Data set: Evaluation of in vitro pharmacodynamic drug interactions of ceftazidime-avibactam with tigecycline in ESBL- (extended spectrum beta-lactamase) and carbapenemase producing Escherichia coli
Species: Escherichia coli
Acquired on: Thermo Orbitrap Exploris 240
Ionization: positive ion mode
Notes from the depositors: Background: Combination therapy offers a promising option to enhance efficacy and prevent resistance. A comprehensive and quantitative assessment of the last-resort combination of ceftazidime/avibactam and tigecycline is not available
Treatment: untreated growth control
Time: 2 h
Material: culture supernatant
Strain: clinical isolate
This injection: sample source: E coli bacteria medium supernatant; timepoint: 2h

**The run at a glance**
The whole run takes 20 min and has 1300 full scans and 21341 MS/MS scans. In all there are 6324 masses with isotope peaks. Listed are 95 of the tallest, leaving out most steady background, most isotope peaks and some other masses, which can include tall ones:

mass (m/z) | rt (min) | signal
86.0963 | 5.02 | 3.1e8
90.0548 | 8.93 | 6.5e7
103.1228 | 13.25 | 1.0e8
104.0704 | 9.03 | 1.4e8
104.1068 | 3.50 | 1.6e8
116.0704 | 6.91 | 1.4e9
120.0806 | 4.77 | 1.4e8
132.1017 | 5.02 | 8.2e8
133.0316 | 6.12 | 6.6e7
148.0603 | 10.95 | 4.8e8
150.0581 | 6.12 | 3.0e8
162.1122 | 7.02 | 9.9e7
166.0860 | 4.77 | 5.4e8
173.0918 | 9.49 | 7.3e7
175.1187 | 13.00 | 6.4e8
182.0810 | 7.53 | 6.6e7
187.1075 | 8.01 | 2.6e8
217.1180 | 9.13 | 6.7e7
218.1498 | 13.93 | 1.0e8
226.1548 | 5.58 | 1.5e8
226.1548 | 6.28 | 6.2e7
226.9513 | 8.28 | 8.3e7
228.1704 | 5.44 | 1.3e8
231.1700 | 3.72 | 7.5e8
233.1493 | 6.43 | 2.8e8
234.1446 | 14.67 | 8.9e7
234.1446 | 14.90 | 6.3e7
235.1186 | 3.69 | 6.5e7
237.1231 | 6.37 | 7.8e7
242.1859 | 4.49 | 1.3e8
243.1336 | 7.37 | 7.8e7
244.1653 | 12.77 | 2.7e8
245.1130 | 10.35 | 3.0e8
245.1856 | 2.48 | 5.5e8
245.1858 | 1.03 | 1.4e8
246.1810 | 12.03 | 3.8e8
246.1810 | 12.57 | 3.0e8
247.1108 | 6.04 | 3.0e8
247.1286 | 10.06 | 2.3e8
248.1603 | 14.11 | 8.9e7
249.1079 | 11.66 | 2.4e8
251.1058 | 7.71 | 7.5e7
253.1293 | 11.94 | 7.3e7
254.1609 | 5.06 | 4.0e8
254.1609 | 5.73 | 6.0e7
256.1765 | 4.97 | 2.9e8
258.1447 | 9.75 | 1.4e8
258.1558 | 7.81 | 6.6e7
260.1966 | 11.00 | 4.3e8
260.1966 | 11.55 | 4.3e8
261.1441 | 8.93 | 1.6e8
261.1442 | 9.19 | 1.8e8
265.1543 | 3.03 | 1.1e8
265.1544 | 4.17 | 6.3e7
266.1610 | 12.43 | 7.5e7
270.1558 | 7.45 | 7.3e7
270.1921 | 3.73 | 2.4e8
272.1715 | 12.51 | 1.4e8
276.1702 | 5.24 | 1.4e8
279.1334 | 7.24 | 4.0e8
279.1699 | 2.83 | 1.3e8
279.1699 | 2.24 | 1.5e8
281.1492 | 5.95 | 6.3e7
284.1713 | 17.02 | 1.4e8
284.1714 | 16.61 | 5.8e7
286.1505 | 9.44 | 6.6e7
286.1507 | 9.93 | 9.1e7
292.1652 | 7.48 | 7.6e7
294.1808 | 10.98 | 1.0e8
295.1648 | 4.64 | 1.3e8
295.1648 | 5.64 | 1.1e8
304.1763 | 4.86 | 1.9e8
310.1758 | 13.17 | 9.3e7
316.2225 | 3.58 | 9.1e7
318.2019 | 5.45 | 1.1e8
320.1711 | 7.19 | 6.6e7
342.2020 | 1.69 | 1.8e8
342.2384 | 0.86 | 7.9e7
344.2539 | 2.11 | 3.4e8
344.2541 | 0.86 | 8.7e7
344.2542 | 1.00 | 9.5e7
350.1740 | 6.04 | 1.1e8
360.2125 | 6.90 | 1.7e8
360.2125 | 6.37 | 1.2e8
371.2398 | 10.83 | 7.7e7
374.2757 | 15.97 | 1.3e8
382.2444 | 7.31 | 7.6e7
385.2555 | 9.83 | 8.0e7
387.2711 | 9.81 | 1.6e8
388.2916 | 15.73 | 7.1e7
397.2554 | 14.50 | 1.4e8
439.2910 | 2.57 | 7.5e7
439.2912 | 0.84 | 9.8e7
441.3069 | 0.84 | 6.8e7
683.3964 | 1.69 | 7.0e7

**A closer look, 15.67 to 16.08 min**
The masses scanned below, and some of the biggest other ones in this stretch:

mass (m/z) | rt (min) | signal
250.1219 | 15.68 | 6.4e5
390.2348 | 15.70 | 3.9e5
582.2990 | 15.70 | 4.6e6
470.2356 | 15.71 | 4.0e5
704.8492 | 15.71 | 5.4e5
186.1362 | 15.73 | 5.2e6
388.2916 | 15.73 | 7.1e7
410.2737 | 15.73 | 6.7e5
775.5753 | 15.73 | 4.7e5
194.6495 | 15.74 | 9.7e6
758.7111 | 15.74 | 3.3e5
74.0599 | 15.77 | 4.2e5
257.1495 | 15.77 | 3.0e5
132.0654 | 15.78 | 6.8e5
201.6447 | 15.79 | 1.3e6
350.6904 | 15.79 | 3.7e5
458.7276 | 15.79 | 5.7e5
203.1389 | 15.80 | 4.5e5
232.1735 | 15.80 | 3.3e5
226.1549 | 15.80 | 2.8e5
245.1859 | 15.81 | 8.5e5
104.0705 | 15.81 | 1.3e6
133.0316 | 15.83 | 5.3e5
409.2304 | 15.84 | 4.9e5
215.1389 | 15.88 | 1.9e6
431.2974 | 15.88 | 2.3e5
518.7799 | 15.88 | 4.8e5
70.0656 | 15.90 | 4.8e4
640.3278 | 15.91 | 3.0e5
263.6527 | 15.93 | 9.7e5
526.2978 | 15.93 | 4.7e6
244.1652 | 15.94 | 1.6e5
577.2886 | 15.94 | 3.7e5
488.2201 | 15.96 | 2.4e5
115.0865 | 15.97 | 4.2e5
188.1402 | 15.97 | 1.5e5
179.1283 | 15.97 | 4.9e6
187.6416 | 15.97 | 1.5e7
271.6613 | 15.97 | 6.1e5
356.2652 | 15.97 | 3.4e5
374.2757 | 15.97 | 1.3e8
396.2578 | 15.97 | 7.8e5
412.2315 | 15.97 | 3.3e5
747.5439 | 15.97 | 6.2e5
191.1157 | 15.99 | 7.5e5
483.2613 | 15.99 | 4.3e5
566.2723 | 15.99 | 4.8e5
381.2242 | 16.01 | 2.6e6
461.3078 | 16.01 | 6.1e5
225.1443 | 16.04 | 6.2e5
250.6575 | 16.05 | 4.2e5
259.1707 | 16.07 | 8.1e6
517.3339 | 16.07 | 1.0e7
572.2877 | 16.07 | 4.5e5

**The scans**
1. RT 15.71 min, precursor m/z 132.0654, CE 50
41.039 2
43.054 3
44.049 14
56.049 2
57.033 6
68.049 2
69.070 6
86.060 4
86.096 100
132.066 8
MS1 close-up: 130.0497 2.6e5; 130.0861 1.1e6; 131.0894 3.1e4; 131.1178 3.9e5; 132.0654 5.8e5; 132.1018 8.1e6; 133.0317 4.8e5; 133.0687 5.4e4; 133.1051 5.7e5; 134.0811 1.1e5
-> Composition C5H10NO3+; not identified further. Much of the strong signal is not assigned to this ion. The spectrum may be mixed.

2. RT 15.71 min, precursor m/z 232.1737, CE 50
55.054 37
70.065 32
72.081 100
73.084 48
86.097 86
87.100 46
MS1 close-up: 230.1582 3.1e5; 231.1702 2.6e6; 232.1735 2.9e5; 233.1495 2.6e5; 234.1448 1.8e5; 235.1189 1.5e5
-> [M+H]+ of C11H22N2O3; a weak lead is ValylIsoleucine, CCC(C)C(NC(=O)C(N)C(C)C)C(=O)O or something close to it. (p = 0.51) Class: Carboxylic acids and derivatives. What was isolated is the M+1 isotope of that ion.

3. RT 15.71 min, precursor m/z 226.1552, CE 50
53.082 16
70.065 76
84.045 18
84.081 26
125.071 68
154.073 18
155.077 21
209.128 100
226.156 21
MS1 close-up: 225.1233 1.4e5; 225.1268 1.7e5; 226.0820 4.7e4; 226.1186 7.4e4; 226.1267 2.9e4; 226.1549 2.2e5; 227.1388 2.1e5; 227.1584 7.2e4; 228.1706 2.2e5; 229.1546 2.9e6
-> Precursor loses NH3 to 209.128. Fragments with one fitting formula: 84.081 C5H10N+, 84.045 C4H6NO+, 70.065 C4H8N+. Commonly read as 84.081 (lysine or pipecolate immonium), 84.045 (glutamate or glutamine fragment), 70.065 (proline immonium), though other structures fit.

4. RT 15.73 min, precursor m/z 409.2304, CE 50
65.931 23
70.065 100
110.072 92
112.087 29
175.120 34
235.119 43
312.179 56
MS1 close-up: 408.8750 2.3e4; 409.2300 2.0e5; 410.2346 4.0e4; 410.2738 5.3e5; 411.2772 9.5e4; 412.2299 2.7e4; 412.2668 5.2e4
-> Ion C17H29N8O4+, likely [M+H]+ of C17H28N8O4; structure open. (p = 0.99).
Peaks:
  m/z 70.065 C4H8N+
  m/z 110.072 C5H8N3+
  m/z 112.087 C5H10N3+
  m/z 235.119 C11H15N4O2+ (C6H14N4O2 lost)
  m/z 312.179 C14H24N4O4+•
Ranked candidates for C17H28N8O4 [M+H]+:
  NC(N)=NCCCC(NC(=O)C(Cc1cnc[nH]1)NC(=O)C1CCCN1)C(=O)O (0.16)
  NC(N)=NCCCC(N)C(=O)NC(Cc1cnc[nH]1)C(=O)N1CCCC1C(=O)O (0.08)
  not listed (0.76)

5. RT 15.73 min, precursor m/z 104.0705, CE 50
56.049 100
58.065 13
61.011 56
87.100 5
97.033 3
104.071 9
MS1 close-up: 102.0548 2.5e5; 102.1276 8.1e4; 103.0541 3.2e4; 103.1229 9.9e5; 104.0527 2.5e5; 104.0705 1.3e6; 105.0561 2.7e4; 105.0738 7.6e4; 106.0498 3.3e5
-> Ion C4H10NO2+, likely [M+H]+ of C4H9NO2; structure open. (p = 0.85).
Peaks:
  m/z 56.049 C3H6N+ (CH4O2 lost)
  m/z 58.065 C3H8N+ (CH2O2 lost)
  m/z 104.071 precursor
Ranked candidates for C4H9NO2 [M+H]+:
  (3-aminooxetan-3-yl)methanol, NC1(CO)COC1 (0.11)
  not listed (0.89)

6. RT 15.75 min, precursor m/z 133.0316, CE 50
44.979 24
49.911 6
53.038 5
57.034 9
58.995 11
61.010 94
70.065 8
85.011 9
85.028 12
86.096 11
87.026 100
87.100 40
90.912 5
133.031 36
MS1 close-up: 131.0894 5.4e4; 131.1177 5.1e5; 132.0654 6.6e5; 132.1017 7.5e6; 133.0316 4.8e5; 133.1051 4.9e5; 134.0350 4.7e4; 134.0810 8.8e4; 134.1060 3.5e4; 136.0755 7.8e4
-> Precursor loses CH2O2 to 87.026. Fragments with one fitting formula: 85.028 C4H5O2+, 57.034 C3H5O+, 53.038 C4H5+. The spectrum may be mixed.

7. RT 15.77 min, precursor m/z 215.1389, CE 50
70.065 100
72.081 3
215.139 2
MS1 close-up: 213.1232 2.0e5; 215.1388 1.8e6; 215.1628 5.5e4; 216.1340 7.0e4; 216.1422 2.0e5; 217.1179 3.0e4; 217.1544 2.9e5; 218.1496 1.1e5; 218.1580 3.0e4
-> Likely H-Pro-Val-OH, CC(C)C(NC(=O)C1CCCN1)C(=O)O or a close isomer (C10H18N2O3, [M+H]+). (p = 0.78). Class: Carboxylic acids and derivatives.
Peaks:
  m/z 70.065 C4H8N+ (C6H11NO3 lost)
  m/z 215.139 precursor

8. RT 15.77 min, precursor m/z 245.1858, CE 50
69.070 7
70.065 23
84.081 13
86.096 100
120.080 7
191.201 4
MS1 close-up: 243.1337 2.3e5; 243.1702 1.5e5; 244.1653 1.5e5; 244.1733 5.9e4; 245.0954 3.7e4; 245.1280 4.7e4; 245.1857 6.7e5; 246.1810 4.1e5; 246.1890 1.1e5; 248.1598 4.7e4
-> [M+H]+ of C12H24N2O3; a weak lead is H-Leu-Ile-OH, CCC(C)C(NC(=O)C(N)CC(C)C)C(=O)O or something close to it. (p = 0.57). Class: Carboxylic acids and derivatives.
Peaks:
  m/z 69.070 C5H9+ (C7H16N2O3 lost)
  m/z 70.065 C4H8N+ (C8H17NO3 lost)
  m/z 84.081 C5H10N+ (C7H15NO3 lost)
  m/z 86.096 C5H12N+ (C7H13NO3 lost)
  m/z 120.080 C8H10N+

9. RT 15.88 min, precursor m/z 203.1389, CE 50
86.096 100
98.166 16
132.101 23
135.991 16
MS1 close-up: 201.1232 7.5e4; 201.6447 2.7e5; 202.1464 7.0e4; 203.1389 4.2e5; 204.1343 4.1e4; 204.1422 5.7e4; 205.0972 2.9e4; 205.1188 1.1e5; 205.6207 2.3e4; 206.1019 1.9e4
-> Ion C9H19N2O3+, likely [M+H]+ of C9H18N2O3; structure open. (p = 0.83). Class: Carboxylic acids and derivatives.
Peaks:
  m/z 86.096 C5H12N+ (C4H7NO3 lost)
  m/z 132.101 C6H14NO2+ (C3H5NO lost)
Ranked candidates for C9H18N2O3 [M+H]+:
  Ala-Leu, CC(C)CC(NC(=O)C(C)N)C(=O)O (0.37)
  Leu-ala, CC(C)CC(N)C(=O)NC(C)C(=O)O (0.08)
  Ala-Ile, CCC(C)C(NC(=O)C(C)N)C(=O)O (0.07)
  not listed (0.48)

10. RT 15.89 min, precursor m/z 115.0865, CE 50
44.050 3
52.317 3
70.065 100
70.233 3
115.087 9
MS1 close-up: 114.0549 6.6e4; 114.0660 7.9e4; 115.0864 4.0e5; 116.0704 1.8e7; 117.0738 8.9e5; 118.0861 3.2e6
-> Composition C5H11N2O+; not identified further. (p = 1.00). Class: Carboxylic acids and derivatives.
Peaks:
  m/z 70.065 C4H8N+ (CH3NO lost)
  m/z 115.087 precursor
Ranked candidates:
  3-aminopiperidin-2-one, NC1CCCNC1=O as [M+H]+ (0.11)
  Ornithine, NCCCC(N)C(=O)O as [M+H-H2O]+ (0.11)
  prolinamide, NC(=O)C1CCCN1 as [M+H]+ (0.04)
  not listed (0.74)

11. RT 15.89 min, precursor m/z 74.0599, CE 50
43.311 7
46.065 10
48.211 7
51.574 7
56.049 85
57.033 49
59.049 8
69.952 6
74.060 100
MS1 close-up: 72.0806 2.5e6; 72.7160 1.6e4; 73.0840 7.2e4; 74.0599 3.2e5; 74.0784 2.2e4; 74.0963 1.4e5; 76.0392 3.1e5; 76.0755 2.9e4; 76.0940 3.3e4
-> Composition C3H8NO+; not identified further. May be an in-source fragment. (p = 1.00).
Peaks:
  m/z 46.065 C2H8N+ (CO lost)
  m/z 56.049 C3H6N+ (H2O lost)
  m/z 57.033 C3H5O+ (NH3 lost)
  m/z 74.060 precursor

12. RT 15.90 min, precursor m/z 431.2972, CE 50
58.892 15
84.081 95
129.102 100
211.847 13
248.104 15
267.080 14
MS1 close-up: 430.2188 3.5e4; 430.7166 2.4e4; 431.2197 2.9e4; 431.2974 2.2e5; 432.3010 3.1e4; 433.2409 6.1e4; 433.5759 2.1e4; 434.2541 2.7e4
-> Ion C19H39N6O5+, likely [M+H]+ of C19H38N6O5; structure open. (p = 0.89). Class: Polypeptides. A better scan would help confirm this.
Peaks:
  m/z 84.081 C5H10N+
  m/z 129.102 C6H13N2O+

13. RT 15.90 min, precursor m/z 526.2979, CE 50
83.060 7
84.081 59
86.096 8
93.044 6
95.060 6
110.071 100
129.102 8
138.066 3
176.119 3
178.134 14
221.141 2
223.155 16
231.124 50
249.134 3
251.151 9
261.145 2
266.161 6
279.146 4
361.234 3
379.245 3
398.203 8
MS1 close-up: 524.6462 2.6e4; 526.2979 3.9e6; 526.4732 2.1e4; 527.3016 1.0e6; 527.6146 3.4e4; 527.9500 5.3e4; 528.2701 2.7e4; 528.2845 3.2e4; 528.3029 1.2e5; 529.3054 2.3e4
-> Ion C23H40N7O7+, likely [M+H]+ of C23H39N7O7; structure open. (p = 0.99). Class: Polypeptides.
Peaks:
  m/z 83.060 C4H7N2+
  m/z 84.081 C5H10N+
  m/z 86.096 C5H12N+
  m/z 93.044 C5H5N2+
  m/z 95.060 C5H7N2+
  m/z 110.071 C5H8N3+
  m/z 129.102 C6H13N2O+
  m/z 178.134 C10H16N3+
  m/z 223.155 C11H19N4O+
  m/z 231.124 C12H15N4O+
  m/z 251.151 C12H19N4O2+
  m/z 266.161 C12H20N5O2+
  m/z 398.203 C17H28N5O6+ (C6H12N2O lost)
Ranked candidates for C23H39N7O7 [M+H]+:
  CCC(C)C(NC(=O)C(Cc1cnc[nH]1)NC(=O)C(N)CCCCN)C(=O)NC(CCC(=O)O)C(=O)O (in silico) (0.09)
  CC(C)CC(NC(=O)C(Cc1cnc[nH]1)NC(=O)C(N)CCCCN)C(=O)NC(CCC(=O)O)C(=O)O (in silico) (0.08)
  not listed (0.83)

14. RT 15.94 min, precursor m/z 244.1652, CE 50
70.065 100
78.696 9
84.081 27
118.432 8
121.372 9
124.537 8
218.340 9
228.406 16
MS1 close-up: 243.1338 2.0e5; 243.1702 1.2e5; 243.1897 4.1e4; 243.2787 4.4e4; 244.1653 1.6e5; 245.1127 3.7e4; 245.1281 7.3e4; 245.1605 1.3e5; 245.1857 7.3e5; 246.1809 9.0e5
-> Ion C11H22N3O3+, likely [M+H]+ of C11H21N3O3; structure open. (p = 0.93). Class: Carboxylic acids and derivatives.
Peaks:
  m/z 70.065 C4H8N+ (C7H14N2O3 lost)
  m/z 84.081 C5H10N+ (C6H12N2O3 lost)

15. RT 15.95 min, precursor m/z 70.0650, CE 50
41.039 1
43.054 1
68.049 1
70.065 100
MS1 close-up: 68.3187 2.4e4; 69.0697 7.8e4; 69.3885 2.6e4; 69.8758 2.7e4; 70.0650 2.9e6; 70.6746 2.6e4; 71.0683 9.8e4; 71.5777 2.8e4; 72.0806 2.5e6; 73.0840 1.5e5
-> This mass peaks at the same time as that of scan 4, which has this ion among its fragments, so it may be a piece broken off in the ion source. Without that clue: Composition C4H8N+; not identified further. (p = 0.99).
Peaks:
  m/z 41.039 C3H5+ (CH3N lost)
  m/z 43.054 C3H7+ (HCN lost)
  m/z 70.065 precursor

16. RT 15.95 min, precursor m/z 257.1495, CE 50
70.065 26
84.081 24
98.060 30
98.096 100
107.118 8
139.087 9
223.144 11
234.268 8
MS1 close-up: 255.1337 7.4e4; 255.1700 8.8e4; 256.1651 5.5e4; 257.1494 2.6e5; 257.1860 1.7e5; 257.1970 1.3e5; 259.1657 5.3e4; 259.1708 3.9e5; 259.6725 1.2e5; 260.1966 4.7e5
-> Ion C12H21N2O4+, likely [M+H]+ of C12H20N2O4; structure open. (p = 0.74) Class: Carboxylic acids and derivatives. The spectrum may be mixed.
Peaks:
  m/z 70.065 C4H8N+ (C8H13NO4 lost)
  m/z 84.081 C5H10N+ (C7H11NO4 lost)
  m/z 98.060 C5H8NO+ (C7H13NO3 lost)
  m/z 98.096 C6H12N+ (C6H9NO4 lost)
  m/z 139.087 C7H11N2O+ (C5H10O3 lost)
Ranked candidates for C12H20N2O4 [M+H]+:
  CCC(C)C(NC(=O)CN1CCCC1=O)C(=O)O (0.10)
  CC(C)CC(NC(=O)C1CCCN1C=O)C(=O)O (in silico) (0.06)
  CCC(C)C(NC(=O)C1CCCN1C=O)C(=O)O (in silico) (0.05)
  CC(C)CC(NC(=O)CN1CCCC1=O)C(=O)O (0.03)
  not listed (0.76)

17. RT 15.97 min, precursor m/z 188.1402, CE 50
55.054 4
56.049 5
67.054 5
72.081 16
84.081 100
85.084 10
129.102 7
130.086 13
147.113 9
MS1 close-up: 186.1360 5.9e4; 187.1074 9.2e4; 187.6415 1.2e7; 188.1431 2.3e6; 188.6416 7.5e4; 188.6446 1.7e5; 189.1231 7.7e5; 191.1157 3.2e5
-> Fragments with one fitting formula: 147.113 C6H15N2O2+, 130.086 C6H12NO2+, 129.102 C6H13N2O+, 84.081 C5H10N+, 72.081 C4H10N+. Commonly read as 84.081 (lysine or pipecolate immonium), though other structures fit. The spectrum may be mixed.

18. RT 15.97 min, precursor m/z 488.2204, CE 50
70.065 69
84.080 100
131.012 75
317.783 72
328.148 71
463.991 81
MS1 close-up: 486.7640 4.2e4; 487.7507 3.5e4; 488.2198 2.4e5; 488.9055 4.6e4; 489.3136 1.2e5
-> Best structure, with high confidence: Avitinib, C=CC(=O)Nc1cccc(Oc2nc(Nc3ccc(N4CCN(C)CC4)c(F)c3)nc3[nH]ccc23)c1 (C26H26FN7O2, [M+H]+). A better scan would help confirm this. (p = 0.91).
Peaks:
  m/z 70.065 C4H8N+
  m/z 84.080 C5H10N+
Ranked candidates for C26H26FN7O2 [M+H]+:
  Avitinib, C=CC(=O)Nc1cccc(Oc2nc(Nc3ccc(N4CCN(C)CC4)c(F)c3)nc3[nH]ccc23)c1 (0.91)
  not listed (0.09)

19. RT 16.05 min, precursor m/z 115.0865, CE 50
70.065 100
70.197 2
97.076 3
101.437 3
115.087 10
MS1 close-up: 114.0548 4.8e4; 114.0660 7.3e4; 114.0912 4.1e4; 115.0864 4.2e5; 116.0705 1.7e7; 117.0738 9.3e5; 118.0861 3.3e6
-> Composition C5H11N2O+; not identified further. (p = 1.00). Class: Carboxylic acids and derivatives.
Peaks:
  m/z 70.065 C4H8N+ (CH3NO lost)
  m/z 115.087 precursor
Ranked candidates:
  3-aminopiperidin-2-one, NC1CCCNC1=O as [M+H]+ (0.27)
  Ornithine, NCCCC(N)C(=O)O as [M+H-H2O]+ (0.27)
  prolinamide, NC(=O)C1CCCN1 as [M+H]+ (0.07)
  not listed (0.39)

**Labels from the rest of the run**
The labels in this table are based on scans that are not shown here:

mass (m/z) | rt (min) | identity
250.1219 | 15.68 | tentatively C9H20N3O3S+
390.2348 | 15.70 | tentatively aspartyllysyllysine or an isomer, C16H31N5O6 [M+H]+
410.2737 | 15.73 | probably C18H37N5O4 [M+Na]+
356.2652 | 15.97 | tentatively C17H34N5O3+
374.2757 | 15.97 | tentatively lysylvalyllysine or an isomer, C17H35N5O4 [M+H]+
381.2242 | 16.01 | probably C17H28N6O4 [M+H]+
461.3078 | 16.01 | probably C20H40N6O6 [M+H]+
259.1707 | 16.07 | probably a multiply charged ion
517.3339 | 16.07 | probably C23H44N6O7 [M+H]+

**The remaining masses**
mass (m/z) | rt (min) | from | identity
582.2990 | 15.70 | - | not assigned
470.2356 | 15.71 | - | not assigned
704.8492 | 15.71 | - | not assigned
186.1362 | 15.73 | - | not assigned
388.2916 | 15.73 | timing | probably [M+H]+ of the molecule that gives 410.2737 (C18H37N5O4)
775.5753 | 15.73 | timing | probably [2M+H]+ of the molecule that gives 410.2737 (C18H37N5O4)
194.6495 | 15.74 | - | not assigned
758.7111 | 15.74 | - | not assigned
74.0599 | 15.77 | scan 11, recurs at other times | C3H8NO+ (perhaps background, or a peak's tail)
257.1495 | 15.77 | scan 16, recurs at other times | probably C12H20N2O4 [M+H]+ (the spectrum may be mixed) (perhaps background, or a peak's tail)
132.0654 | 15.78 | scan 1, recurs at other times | probably C5H10NO3+ (the spectrum may be mixed) (perhaps background, or a peak's tail)
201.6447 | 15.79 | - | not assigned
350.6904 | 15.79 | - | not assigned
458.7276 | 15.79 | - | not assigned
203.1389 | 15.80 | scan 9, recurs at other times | probably C9H18N2O3 [M+H]+ (perhaps background, or a peak's tail)
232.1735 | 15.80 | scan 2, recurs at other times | perhaps an isotope peak of C11H23N2O3+ (perhaps background, or a peak's tail)
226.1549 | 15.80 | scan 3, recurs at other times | not assigned (perhaps background, or a peak's tail)
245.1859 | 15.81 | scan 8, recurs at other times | tentatively H-Leu-Ile-OH or an isomer, C12H24N2O3 [M+H]+ (perhaps background, or a peak's tail)
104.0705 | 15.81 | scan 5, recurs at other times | probably C4H9NO2 [M+H]+ (perhaps background, or a peak's tail)
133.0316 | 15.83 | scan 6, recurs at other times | not assigned (perhaps background, or a peak's tail)
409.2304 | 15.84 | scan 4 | probably C17H28N8O4 [M+H]+
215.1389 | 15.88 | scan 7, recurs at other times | likely H-Pro-Val-OH or an isomer, C10H18N2O3 [M+H]+ (perhaps background, or a peak's tail)
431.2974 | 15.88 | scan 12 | probably C19H38N6O5 [M+H]+
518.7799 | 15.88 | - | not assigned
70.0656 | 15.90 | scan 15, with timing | C4H8N+, probably an in-source fragment of the molecule that gives 409.2304 (C17H28N8O4)
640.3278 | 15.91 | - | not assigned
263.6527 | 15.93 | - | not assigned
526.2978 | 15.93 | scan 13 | probably C23H39N7O7 [M+H]+
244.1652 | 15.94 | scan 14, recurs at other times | probably C11H21N3O3 [M+H]+ (perhaps background, or a peak's tail)
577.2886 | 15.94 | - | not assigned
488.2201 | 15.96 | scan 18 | likely Avitinib, C26H26FN7O2 [M+H]+
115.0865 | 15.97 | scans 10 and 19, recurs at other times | C5H11N2O+ (perhaps background, or a peak's tail)
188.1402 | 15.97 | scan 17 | not assigned
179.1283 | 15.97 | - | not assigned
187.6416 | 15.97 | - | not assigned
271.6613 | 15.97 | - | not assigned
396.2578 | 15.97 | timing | probably [M+Na]+ of the molecule that gives 374.2757 (tentatively lysylvalyllysine or an isomer)
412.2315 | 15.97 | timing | probably [M+K]+ of the molecule that gives 374.2757 (tentatively lysylvalyllysine or an isomer)
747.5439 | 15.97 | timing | probably [2M+H]+ of the molecule that gives 374.2757 (tentatively lysylvalyllysine or an isomer)
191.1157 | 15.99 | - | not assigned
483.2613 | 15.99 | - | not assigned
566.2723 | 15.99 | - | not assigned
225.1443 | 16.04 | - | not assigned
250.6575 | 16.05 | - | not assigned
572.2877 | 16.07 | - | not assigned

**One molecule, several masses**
- At 15.73 min, 3 masses probably come from one molecule, C18H37N5O4: 410.2737 [M+Na]+, 388.2916 [M+H]+ and 775.5753 [2M+H]+.
- At 15.84 min, 2 masses probably come from one molecule, C17H28N8O4: 409.2304 [M+H]+ and 70.0656 fragment.
- At 15.97 min, 4 masses probably come from one molecule, tentatively lysylvalyllysine or an isomer (C17H35N5O4): 374.2757 [M+H]+, 396.2578 [M+Na]+, 412.2315 [M+K]+ and 747.5439 [2M+H]+.